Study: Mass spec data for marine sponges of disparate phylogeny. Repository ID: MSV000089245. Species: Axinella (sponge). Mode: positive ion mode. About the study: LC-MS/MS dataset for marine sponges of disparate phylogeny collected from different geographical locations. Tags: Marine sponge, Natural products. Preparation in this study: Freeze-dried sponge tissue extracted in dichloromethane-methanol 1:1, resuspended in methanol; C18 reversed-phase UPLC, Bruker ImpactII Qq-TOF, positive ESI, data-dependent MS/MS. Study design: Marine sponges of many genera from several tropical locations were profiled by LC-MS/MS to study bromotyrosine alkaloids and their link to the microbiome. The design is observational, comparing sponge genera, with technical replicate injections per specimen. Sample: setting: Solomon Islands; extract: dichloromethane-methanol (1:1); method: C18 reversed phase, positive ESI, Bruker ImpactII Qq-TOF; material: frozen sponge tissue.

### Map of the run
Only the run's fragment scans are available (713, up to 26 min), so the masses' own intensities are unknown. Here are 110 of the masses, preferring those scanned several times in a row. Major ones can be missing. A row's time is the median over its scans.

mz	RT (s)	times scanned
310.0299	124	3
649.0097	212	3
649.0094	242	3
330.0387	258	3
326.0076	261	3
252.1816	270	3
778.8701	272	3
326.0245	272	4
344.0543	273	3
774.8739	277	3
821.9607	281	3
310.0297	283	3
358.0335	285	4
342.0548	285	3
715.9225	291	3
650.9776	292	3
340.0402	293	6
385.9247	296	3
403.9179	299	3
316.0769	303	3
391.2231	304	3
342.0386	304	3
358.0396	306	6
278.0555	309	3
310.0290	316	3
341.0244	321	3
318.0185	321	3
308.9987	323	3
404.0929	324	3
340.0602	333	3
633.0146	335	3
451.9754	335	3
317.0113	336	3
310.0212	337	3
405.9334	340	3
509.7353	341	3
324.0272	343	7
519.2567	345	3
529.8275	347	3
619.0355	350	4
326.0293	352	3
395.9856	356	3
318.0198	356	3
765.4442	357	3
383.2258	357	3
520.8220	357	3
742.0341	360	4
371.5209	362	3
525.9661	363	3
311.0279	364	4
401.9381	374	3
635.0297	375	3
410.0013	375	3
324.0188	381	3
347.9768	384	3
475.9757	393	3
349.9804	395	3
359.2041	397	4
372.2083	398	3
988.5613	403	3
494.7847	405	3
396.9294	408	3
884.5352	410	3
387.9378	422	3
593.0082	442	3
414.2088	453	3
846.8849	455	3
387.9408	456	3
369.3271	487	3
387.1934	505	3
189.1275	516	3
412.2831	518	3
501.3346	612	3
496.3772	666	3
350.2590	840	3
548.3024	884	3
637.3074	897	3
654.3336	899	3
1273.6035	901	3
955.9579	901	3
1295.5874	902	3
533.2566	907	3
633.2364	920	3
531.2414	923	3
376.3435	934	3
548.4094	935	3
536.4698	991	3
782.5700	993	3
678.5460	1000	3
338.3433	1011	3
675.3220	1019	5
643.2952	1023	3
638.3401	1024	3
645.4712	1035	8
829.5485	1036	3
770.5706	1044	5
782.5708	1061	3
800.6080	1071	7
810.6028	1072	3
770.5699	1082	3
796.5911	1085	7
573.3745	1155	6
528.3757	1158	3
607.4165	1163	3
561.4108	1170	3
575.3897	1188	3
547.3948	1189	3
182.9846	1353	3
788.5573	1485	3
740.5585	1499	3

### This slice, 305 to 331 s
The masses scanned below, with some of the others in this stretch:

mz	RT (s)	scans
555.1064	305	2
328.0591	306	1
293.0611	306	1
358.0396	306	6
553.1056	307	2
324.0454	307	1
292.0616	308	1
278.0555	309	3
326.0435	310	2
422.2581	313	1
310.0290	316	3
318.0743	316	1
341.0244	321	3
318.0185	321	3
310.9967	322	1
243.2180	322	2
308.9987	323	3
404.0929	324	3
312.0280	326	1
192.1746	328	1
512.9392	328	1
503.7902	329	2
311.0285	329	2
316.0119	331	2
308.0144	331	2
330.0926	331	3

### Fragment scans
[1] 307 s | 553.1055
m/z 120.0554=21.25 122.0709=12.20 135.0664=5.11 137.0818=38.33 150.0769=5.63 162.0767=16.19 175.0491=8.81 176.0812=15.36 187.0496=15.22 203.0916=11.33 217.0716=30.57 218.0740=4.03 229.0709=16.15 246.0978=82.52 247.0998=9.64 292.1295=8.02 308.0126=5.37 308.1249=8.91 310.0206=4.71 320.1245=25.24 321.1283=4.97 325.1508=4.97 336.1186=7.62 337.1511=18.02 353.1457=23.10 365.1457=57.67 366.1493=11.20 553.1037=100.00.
C22H22BrN10O3+; most likely C22H21BrN10O3 as [M+H]+. No structure assigned. (p = 0.99). Likely class: Pyrroloazepines.
Fragment ions:
- 120.0554 C6H6N3+
- 122.0709 C6H8N3+
- 135.0664 C6H7N4+
- 137.0818 C6H9N4+
- 150.0769 C6H8N5+
- 162.0767 C7H8N5+
- 176.0812 C9H10N3O+
- 187.0496 C10H7N2O2+
- 246.0978 C11H12N5O2+
- 308.1249 C15H14N7O+
- 336.1186 C16H14N7O2+
- 353.1457 C16H17N8O2+
- 365.1457 C17H17N8O2+
- 553.1037 C22H22BrN10O3+ precursor
Ranked candidates for C22H21BrN10O3 [M+H]+:
- N=C1NC(=C2CCNC(=O)c3[nH]ccc32)C(=O)N1c1[nH]c(=N)[nH]c1C=CCNC(=O)c1cc(Br)c[nH]1 (11%)
- stylissazole C, N=c1[nH]cc(C2NC3=NC(=C4CCNC(=O)c5[nH]ccc54)C(=O)N3C2CNC(=O)c2cc(Br)c[nH]2)[nH]1 (5%)
- not listed (84%)

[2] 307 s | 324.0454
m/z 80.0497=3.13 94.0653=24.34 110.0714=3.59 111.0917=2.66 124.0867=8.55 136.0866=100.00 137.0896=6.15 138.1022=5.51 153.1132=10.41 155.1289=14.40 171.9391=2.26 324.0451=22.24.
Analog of N-[3-(2-amino-1H-imidazol-5-yl)prop-2-enyl]-4-bromo-1H-pyrrole-2-carboxamide (Nc1nc(C=CCNC(=O)c2cc(Br)c[nH]2)c[nH]1); mass difference +14.0157, +CH2. 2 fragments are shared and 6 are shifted. So [M+H]+ of C12H14BrN5O. Reads as one more CH2 (methylated form or homolog). The formula is firmer than the structure.
Fragment ions:
- 80.0497 C5H6N+
- 94.0653 C6H8N+
- 110.0714 C5H8N3+
- 124.0867 C6H10N3+
- 136.0866 C7H10N3+
- 153.1132 C7H13N4+
- 171.9391 C5H3BrNO+
- 324.0451 C12H15BrN5O+ precursor

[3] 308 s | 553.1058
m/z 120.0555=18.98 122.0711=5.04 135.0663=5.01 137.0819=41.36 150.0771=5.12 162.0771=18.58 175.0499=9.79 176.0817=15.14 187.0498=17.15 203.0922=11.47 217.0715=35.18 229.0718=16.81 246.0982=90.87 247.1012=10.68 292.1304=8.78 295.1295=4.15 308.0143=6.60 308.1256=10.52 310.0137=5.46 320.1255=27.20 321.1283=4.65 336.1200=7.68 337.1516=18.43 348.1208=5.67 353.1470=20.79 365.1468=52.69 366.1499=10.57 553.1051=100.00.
C22H22BrN10O3+; most likely C22H21BrN10O3 as [M+H]+. No structure assigned. (p = 0.99). Likely class: Pyrroloazepines.
Fragment ions:
- 120.0555 C6H6N3+
- 122.0711 C6H8N3+
- 135.0663 C6H7N4+
- 137.0819 C6H9N4+
- 150.0771 C6H8N5+
- 162.0771 C7H8N5+
- 175.0499 C9H7N2O2+
- 176.0817 C9H10N3O+
- 187.0498 C10H7N2O2+
- 203.0922 C10H11N4O+
- 229.0718 C11H9N4O2+
- 246.0982 C11H12N5O2+
- 292.1304 C15H14N7+
- 295.1295 C15H15N6O+
- 308.0143 C11H11BrN5O+
- 336.1200 C16H14N7O2+
- 337.1516 C16H17N8O+
- 348.1208 C17H14N7O2+
- 353.1470 C16H17N8O2+
- 365.1468 C17H17N8O2+
- 553.1051 C22H22BrN10O3+ precursor
Ranked candidates for C22H21BrN10O3 [M+H]+:
- N=C1NC(=C2CCNC(=O)c3[nH]ccc32)C(=O)N1c1[nH]c(=N)[nH]c1C=CCNC(=O)c1cc(Br)c[nH]1 (11%)
- stylissazole C, N=c1[nH]cc(C2NC3=NC(=C4CCNC(=O)c5[nH]ccc54)C(=O)N3C2CNC(=O)c2cc(Br)c[nH]2)[nH]1 (5%)
- not listed (84%)

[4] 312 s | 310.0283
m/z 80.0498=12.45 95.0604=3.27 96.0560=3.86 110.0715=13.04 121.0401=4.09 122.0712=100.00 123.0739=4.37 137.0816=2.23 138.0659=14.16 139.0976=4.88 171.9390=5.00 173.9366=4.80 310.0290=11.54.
Ion formula probably C11H13BrN5O+. This scan alone may not settle the call. (p = 0.55).
Fragment ions:
- 80.0498 C5H6N+
- 110.0715 C5H8N3+
- 121.0401 C6H5N2O+
- 122.0712 C6H8N3+
- 138.0659 C6H8N3O+
- 139.0976 C6H11N4+
- 171.9390 C5H3BrNO+
- 310.0290 C11H13BrN5O+ precursor

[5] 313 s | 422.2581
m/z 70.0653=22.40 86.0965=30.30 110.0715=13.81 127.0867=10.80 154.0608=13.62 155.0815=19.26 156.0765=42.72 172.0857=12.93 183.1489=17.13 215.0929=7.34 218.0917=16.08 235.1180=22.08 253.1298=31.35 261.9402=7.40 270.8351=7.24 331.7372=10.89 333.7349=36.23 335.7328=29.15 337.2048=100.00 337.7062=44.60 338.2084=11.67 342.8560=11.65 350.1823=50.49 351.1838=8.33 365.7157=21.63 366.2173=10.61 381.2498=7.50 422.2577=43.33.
By mass alone: 86.0965 C5H12N+, 70.0653 C4H8N+. Often a marker: 86.0965 (leucine or isoleucine immonium), 70.0653 (proline immonium); isomers are possible.

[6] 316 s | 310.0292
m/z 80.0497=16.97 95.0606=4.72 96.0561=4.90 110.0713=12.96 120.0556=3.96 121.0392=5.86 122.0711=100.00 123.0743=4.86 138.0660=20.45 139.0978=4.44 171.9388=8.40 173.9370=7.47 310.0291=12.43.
Ion formula probably C11H13BrN5O+. This scan alone may not settle the call. (p = 0.70).
Fragment ions:
- 80.0497 C5H6N+
- 95.0606 C5H7N2+
- 96.0561 C4H6N3+
- 110.0713 C5H8N3+
- 121.0392 C6H5N2O+
- 122.0711 C6H8N3+
- 138.0660 C6H8N3O+
- 139.0978 C6H11N4+
- 171.9388 C5H3BrNO+
- 310.0291 C11H13BrN5O+ precursor

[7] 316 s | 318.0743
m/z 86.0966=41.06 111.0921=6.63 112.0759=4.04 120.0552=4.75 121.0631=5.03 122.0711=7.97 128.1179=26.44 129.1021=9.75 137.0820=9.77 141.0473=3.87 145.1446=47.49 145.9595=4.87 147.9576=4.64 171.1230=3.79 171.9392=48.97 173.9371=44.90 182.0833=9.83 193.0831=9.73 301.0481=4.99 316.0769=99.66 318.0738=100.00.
By mass alone: 111.0921 C6H11N2+, 86.0966 C5H12N+. Often a marker: 86.0966 (leucine or isoleucine immonium); isomers are possible.

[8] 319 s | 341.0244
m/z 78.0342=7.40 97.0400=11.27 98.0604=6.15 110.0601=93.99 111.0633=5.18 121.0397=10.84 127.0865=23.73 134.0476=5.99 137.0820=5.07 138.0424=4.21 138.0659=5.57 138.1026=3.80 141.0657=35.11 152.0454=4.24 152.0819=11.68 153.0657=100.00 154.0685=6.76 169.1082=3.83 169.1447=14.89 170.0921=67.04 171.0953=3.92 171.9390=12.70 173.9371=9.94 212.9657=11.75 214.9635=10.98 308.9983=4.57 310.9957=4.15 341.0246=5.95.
C12H14BrN4O3+; most likely C12H13BrN4O3 as [M+H]+. No structure assigned. (p = 0.97).
Fragment ions:
- 78.0342 C5H4N+
- 97.0400 C4H5N2O+
- 98.0604 C5H8NO+
- 110.0601 C6H8NO+
- 121.0397 C6H5N2O+
- 127.0865 C6H11N2O+
- 137.0820 C6H9N4+
- 138.0659 C6H8N3O+
- 141.0657 C6H9N2O2+
- 152.0454 C6H6N3O2+
- 152.0819 C7H10N3O+
- 153.0657 C7H9N2O2+
- 170.0921 C7H12N3O2+
- 171.9390 C5H3BrNO+
- 212.9657 C7H6BrN2O+
- 308.9983 C11H10BrN4O2+
- 341.0246 C12H14BrN4O3+ precursor

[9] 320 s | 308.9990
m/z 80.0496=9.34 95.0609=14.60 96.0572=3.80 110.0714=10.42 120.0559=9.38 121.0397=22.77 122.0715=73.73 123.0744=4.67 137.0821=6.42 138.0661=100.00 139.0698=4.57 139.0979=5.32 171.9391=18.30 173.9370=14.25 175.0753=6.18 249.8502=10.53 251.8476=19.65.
Ion formula probably C11H10BrN4O2+. (p = 0.59).
Fragment ions:
- 80.0496 C5H6N+
- 95.0609 C5H7N2+
- 110.0714 C5H8N3+
- 120.0559 C6H6N3+
- 121.0397 C6H5N2O+
- 122.0715 C6H8N3+
- 138.0661 C6H8N3O+
- 171.9391 C5H3BrNO+
Ranked candidates for C11H9BrN4O2 [M+H]+:
- N'-(4-bromo-1H-pyrrole-2-carbonyl)pyridine-4-carbohydrazide, O=C(NNC(=O)c1cc(Br)c[nH]1)c1ccncc1 (14%)
- N'-(4-bromo-1H-pyrrole-2-carbonyl)pyridine-3-carbohydrazide, O=C(NNC(=O)c1cc(Br)c[nH]1)c1cccnc1 (8%)
- not listed (78%)

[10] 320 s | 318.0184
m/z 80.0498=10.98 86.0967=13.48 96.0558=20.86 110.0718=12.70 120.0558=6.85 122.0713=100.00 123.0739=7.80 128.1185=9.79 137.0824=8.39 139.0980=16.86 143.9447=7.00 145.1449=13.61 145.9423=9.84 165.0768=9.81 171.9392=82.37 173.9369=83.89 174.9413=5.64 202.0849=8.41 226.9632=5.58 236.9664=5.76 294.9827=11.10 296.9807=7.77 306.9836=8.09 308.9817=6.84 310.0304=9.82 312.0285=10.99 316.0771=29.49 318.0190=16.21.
By mass alone: 86.0967 C5H12N+, 80.0498 C5H6N+.

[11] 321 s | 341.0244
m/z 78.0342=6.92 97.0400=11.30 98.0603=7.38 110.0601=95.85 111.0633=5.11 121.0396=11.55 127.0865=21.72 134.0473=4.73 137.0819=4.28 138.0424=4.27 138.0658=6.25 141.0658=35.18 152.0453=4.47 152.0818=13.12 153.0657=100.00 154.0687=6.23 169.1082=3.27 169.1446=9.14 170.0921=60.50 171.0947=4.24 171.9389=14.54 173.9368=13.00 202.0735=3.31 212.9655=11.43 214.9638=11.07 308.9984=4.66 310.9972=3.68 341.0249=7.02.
C12H14BrN4O3+; most likely C12H13BrN4O3 as [M+H]+. No structure assigned. (p = 0.97).
Fragment ions:
- 78.0342 C5H4N+
- 97.0400 C4H5N2O+
- 98.0603 C5H8NO+
- 110.0601 C6H8NO+
- 121.0396 C6H5N2O+
- 127.0865 C6H11N2O+
- 137.0819 C6H9N4+
- 138.0658 C6H8N3O+
- 141.0658 C6H9N2O2+
- 152.0453 C6H6N3O2+
- 152.0818 C7H10N3O+
- 153.0657 C7H9N2O2+
- 170.0921 C7H12N3O2+
- 171.9389 C5H3BrNO+
- 212.9655 C7H6BrN2O+
- 308.9984 C11H10BrN4O2+
- 341.0249 C12H14BrN4O3+ precursor

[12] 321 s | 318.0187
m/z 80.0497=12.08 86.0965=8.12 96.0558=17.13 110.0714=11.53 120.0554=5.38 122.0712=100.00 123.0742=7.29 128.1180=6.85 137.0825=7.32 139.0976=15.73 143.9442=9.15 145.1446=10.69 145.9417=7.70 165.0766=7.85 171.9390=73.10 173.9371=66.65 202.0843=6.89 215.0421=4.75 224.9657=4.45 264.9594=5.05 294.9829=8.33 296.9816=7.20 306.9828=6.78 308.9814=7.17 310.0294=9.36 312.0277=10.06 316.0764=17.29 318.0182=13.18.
By mass alone: 86.0965 C5H12N+, 80.0497 C5H6N+.

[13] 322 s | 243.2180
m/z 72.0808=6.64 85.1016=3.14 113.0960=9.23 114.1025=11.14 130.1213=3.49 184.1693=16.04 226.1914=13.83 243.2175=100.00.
C12H27N4O+; most likely C12H26N4O as [M+H]+. No structure assigned. (p = 0.95).
Fragment ions:
- 72.0808 C4H10N+
- 85.1016 C6H13+
- 113.0960 C7H13O+
- 114.1025 C5H12N3+
- 184.1693 C11H22NO+
- 226.1914 C12H24N3O+
- 243.2175 C12H27N4O+ precursor

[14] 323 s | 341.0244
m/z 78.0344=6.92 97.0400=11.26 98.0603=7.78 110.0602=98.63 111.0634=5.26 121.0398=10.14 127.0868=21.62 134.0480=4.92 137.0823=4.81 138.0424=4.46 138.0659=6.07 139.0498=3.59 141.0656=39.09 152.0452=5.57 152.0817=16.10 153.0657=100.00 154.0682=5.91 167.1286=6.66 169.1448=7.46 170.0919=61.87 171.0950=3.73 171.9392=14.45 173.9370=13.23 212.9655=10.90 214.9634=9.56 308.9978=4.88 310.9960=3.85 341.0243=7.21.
C12H14BrN4O3+; most likely C12H13BrN4O3 as [M+H]+. No structure assigned. (p = 0.97).
Fragment ions:
- 78.0344 C5H4N+
- 97.0400 C4H5N2O+
- 98.0603 C5H8NO+
- 110.0602 C6H8NO+
- 121.0398 C6H5N2O+
- 127.0868 C6H11N2O+
- 137.0823 C6H9N4+
- 138.0659 C6H8N3O+
- 141.0656 C6H9N2O2+
- 152.0452 C6H6N3O2+
- 152.0817 C7H10N3O+
- 153.0657 C7H9N2O2+
- 170.0919 C7H12N3O2+
- 171.9392 C5H3BrNO+
- 212.9655 C7H6BrN2O+
- 308.9978 C11H10BrN4O2+
- 341.0243 C12H14BrN4O3+ precursor

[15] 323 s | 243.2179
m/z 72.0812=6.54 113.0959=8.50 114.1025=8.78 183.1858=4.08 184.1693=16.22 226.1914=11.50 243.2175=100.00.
C12H27N4O+; most likely C12H26N4O as [M+H]+. No structure assigned. (p = 0.98).
Fragment ions:
- 72.0812 C4H10N+
- 113.0959 C7H13O+
- 114.1025 C5H12N3+
- 183.1858 C11H23N2+
- 184.1693 C11H22NO+
- 226.1914 C12H24N3O+
- 243.2175 C12H27N4O+ precursor

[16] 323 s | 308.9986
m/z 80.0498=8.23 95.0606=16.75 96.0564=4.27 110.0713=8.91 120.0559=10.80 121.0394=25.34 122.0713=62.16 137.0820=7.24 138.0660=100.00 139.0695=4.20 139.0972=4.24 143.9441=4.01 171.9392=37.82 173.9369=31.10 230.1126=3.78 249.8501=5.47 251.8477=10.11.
Ion formula probably C11H10BrN4O2+. (p = 0.59).
Fragment ions:
- 80.0498 C5H6N+
- 95.0606 C5H7N2+
- 96.0564 C4H6N3+
- 110.0713 C5H8N3+
- 120.0559 C6H6N3+
- 121.0394 C6H5N2O+
- 122.0713 C6H8N3+
- 138.0660 C6H8N3O+
- 143.9441 C4H3BrN+
- 171.9392 C5H3BrNO+
Ranked candidates for C11H9BrN4O2 [M+H]+:
- N'-(4-bromo-1H-pyrrole-2-carbonyl)pyridine-4-carbohydrazide, O=C(NNC(=O)c1cc(Br)c[nH]1)c1ccncc1 (14%)
- N'-(4-bromo-1H-pyrrole-2-carbonyl)pyridine-3-carbohydrazide, O=C(NNC(=O)c1cc(Br)c[nH]1)c1cccnc1 (8%)
- not listed (78%)

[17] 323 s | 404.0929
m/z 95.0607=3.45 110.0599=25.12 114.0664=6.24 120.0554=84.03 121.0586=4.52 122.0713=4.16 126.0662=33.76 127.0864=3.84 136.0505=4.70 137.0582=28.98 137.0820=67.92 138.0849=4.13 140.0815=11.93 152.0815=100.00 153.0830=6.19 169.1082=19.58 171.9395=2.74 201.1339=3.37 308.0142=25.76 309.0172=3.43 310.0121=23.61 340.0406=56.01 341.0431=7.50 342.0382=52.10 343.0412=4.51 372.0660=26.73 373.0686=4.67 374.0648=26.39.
Formula only (level 4): C16H16F3N3O4S, [M+H]+.
Fragment ions:
- 114.0664 C4H8N3O+
- 137.0582 C6H8F3+
- 137.0820 C5H13O4+
- 140.0815 C6H10N3O+
- 152.0815 C7H10N3O+
- 372.0660 C15H13F3N3O3S+

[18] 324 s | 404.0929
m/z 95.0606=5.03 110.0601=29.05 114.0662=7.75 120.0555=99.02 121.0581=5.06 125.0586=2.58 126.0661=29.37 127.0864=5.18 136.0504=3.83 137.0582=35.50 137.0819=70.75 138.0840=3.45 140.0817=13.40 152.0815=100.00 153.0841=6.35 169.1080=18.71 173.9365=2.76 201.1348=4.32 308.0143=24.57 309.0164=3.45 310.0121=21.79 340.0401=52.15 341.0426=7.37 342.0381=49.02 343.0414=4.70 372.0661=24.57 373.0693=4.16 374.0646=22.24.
Ion C16H17F3N3O4S+; neutral C16H16F3N3O4S, RDBE 9; structure open.
Fragment ions:
- 114.0662 C4H8N3O+
- 127.0864 C6H11N2O+
- 137.0582 C6H8F3+
- 137.0819 C5H13O4+
- 152.0815 C7H10N3O+
- 372.0661 C15H13F3N3O3S+

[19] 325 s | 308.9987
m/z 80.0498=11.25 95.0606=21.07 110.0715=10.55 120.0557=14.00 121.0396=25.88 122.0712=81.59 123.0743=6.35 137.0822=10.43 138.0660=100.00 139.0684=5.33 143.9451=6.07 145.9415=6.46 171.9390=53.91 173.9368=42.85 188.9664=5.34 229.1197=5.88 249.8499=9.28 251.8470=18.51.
Ion formula probably C11H10BrN4O2+. (p = 0.59).
Fragment ions:
- 80.0498 C5H6N+
- 95.0606 C5H7N2+
- 110.0715 C5H8N3+
- 120.0557 C6H6N3+
- 121.0396 C6H5N2O+
- 122.0712 C6H8N3+
- 138.0660 C6H8N3O+
- 143.9451 C4H3BrN+
- 171.9390 C5H3BrNO+
- 188.9664 C5H6BrN2O+
Ranked candidates for C11H9BrN4O2 [M+H]+:
- N'-(4-bromo-1H-pyrrole-2-carbonyl)pyridine-4-carbohydrazide, O=C(NNC(=O)c1cc(Br)c[nH]1)c1ccncc1 (14%)
- N'-(4-bromo-1H-pyrrole-2-carbonyl)pyridine-3-carbohydrazide, O=C(NNC(=O)c1cc(Br)c[nH]1)c1cccnc1 (8%)
- not listed (78%)

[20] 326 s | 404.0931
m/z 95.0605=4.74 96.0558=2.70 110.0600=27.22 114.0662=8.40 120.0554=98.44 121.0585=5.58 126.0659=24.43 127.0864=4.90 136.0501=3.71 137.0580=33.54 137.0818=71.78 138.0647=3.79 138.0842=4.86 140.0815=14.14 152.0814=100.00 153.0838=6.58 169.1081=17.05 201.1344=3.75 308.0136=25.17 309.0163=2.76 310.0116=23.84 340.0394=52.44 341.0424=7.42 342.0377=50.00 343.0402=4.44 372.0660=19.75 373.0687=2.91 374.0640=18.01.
Ion C16H17F3N3O4S+; neutral C16H16F3N3O4S, RDBE 9; structure open.
Fragment ions:
- 114.0662 C4H8N3O+
- 126.0659 C5H8N3O+
- 127.0864 C6H11N2O+
- 137.0580 C6H8F3+
- 137.0818 C5H13O4+
- 140.0815 C6H10N3O+
- 152.0814 C7H10N3O+
- 310.0116 C9H7F3N3O4S+
- 340.0394 C14H9F3N3O2S+
- 372.0660 C15H13F3N3O3S+

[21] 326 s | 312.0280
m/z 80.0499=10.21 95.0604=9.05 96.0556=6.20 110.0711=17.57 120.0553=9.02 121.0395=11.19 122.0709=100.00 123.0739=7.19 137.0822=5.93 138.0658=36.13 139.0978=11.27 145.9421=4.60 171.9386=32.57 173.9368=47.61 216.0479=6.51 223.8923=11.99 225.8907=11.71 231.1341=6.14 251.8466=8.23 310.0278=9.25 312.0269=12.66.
By mass alone: 95.0604 C5H7N2+, 80.0499 C5H6N+.

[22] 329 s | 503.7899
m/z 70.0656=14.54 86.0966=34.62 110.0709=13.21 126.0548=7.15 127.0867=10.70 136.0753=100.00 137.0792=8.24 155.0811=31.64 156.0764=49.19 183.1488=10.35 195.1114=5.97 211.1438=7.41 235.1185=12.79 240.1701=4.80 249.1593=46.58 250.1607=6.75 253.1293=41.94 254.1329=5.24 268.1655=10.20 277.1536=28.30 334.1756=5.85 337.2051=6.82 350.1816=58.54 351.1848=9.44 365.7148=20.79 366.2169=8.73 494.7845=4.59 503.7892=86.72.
By mass alone: 86.0966 C5H12N+, 70.0656 C4H8N+. Often a marker: 86.0966 (leucine or isoleucine immonium); isomers are possible.

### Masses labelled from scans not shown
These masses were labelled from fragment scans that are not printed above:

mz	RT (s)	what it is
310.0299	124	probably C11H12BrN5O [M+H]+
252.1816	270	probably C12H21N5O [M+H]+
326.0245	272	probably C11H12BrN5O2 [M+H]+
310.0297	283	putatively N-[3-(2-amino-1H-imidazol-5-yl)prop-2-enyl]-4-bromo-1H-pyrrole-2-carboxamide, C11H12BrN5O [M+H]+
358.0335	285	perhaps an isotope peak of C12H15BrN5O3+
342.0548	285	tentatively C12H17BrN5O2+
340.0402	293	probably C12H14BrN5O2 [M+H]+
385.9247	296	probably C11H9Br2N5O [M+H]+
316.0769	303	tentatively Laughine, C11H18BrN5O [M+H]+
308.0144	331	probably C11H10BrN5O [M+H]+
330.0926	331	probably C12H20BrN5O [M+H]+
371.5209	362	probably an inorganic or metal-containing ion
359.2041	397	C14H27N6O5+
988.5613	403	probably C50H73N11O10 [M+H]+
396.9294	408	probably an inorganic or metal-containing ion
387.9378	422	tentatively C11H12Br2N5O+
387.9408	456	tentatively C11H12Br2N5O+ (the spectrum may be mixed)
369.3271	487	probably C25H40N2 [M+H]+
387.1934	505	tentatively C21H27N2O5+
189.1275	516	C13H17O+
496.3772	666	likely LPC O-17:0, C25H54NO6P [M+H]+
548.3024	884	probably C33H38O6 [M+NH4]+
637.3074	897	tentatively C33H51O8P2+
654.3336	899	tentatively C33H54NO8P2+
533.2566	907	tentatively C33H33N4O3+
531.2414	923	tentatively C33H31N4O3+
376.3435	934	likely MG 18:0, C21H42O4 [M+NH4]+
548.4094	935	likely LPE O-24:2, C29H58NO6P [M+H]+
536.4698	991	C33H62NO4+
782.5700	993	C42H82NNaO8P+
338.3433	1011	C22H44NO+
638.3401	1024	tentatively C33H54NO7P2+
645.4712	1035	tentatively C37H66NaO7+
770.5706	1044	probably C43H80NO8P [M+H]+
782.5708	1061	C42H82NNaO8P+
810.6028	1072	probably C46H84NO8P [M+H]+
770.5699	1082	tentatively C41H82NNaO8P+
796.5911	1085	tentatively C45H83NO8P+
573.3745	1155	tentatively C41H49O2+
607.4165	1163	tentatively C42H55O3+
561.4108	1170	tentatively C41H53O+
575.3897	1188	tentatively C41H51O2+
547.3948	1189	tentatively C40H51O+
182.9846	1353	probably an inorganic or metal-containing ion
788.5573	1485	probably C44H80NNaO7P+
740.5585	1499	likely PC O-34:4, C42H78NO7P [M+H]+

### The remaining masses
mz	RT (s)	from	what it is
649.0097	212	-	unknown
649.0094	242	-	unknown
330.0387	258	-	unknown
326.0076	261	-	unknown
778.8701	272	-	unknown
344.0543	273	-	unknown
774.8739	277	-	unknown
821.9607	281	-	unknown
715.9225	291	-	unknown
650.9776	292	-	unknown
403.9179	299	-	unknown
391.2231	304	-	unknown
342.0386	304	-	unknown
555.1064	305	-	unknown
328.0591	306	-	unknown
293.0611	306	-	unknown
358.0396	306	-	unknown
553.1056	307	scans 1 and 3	probably C22H21BrN10O3 [M+H]+
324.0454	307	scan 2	probably C12H14BrN5O [M+H]+
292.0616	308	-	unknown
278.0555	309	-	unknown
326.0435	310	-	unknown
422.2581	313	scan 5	unknown
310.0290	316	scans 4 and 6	tentatively C11H13BrN5O+
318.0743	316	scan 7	unknown
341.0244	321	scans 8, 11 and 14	probably C12H13BrN4O3 [M+H]+
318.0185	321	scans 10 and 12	unknown
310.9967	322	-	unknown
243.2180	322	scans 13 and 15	probably C12H26N4O [M+H]+
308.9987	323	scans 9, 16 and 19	tentatively C11H10BrN4O2+
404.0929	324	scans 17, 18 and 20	probably C16H16F3N3O4S [M+H]+
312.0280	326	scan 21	unknown
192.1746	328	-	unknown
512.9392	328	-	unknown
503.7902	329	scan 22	unknown
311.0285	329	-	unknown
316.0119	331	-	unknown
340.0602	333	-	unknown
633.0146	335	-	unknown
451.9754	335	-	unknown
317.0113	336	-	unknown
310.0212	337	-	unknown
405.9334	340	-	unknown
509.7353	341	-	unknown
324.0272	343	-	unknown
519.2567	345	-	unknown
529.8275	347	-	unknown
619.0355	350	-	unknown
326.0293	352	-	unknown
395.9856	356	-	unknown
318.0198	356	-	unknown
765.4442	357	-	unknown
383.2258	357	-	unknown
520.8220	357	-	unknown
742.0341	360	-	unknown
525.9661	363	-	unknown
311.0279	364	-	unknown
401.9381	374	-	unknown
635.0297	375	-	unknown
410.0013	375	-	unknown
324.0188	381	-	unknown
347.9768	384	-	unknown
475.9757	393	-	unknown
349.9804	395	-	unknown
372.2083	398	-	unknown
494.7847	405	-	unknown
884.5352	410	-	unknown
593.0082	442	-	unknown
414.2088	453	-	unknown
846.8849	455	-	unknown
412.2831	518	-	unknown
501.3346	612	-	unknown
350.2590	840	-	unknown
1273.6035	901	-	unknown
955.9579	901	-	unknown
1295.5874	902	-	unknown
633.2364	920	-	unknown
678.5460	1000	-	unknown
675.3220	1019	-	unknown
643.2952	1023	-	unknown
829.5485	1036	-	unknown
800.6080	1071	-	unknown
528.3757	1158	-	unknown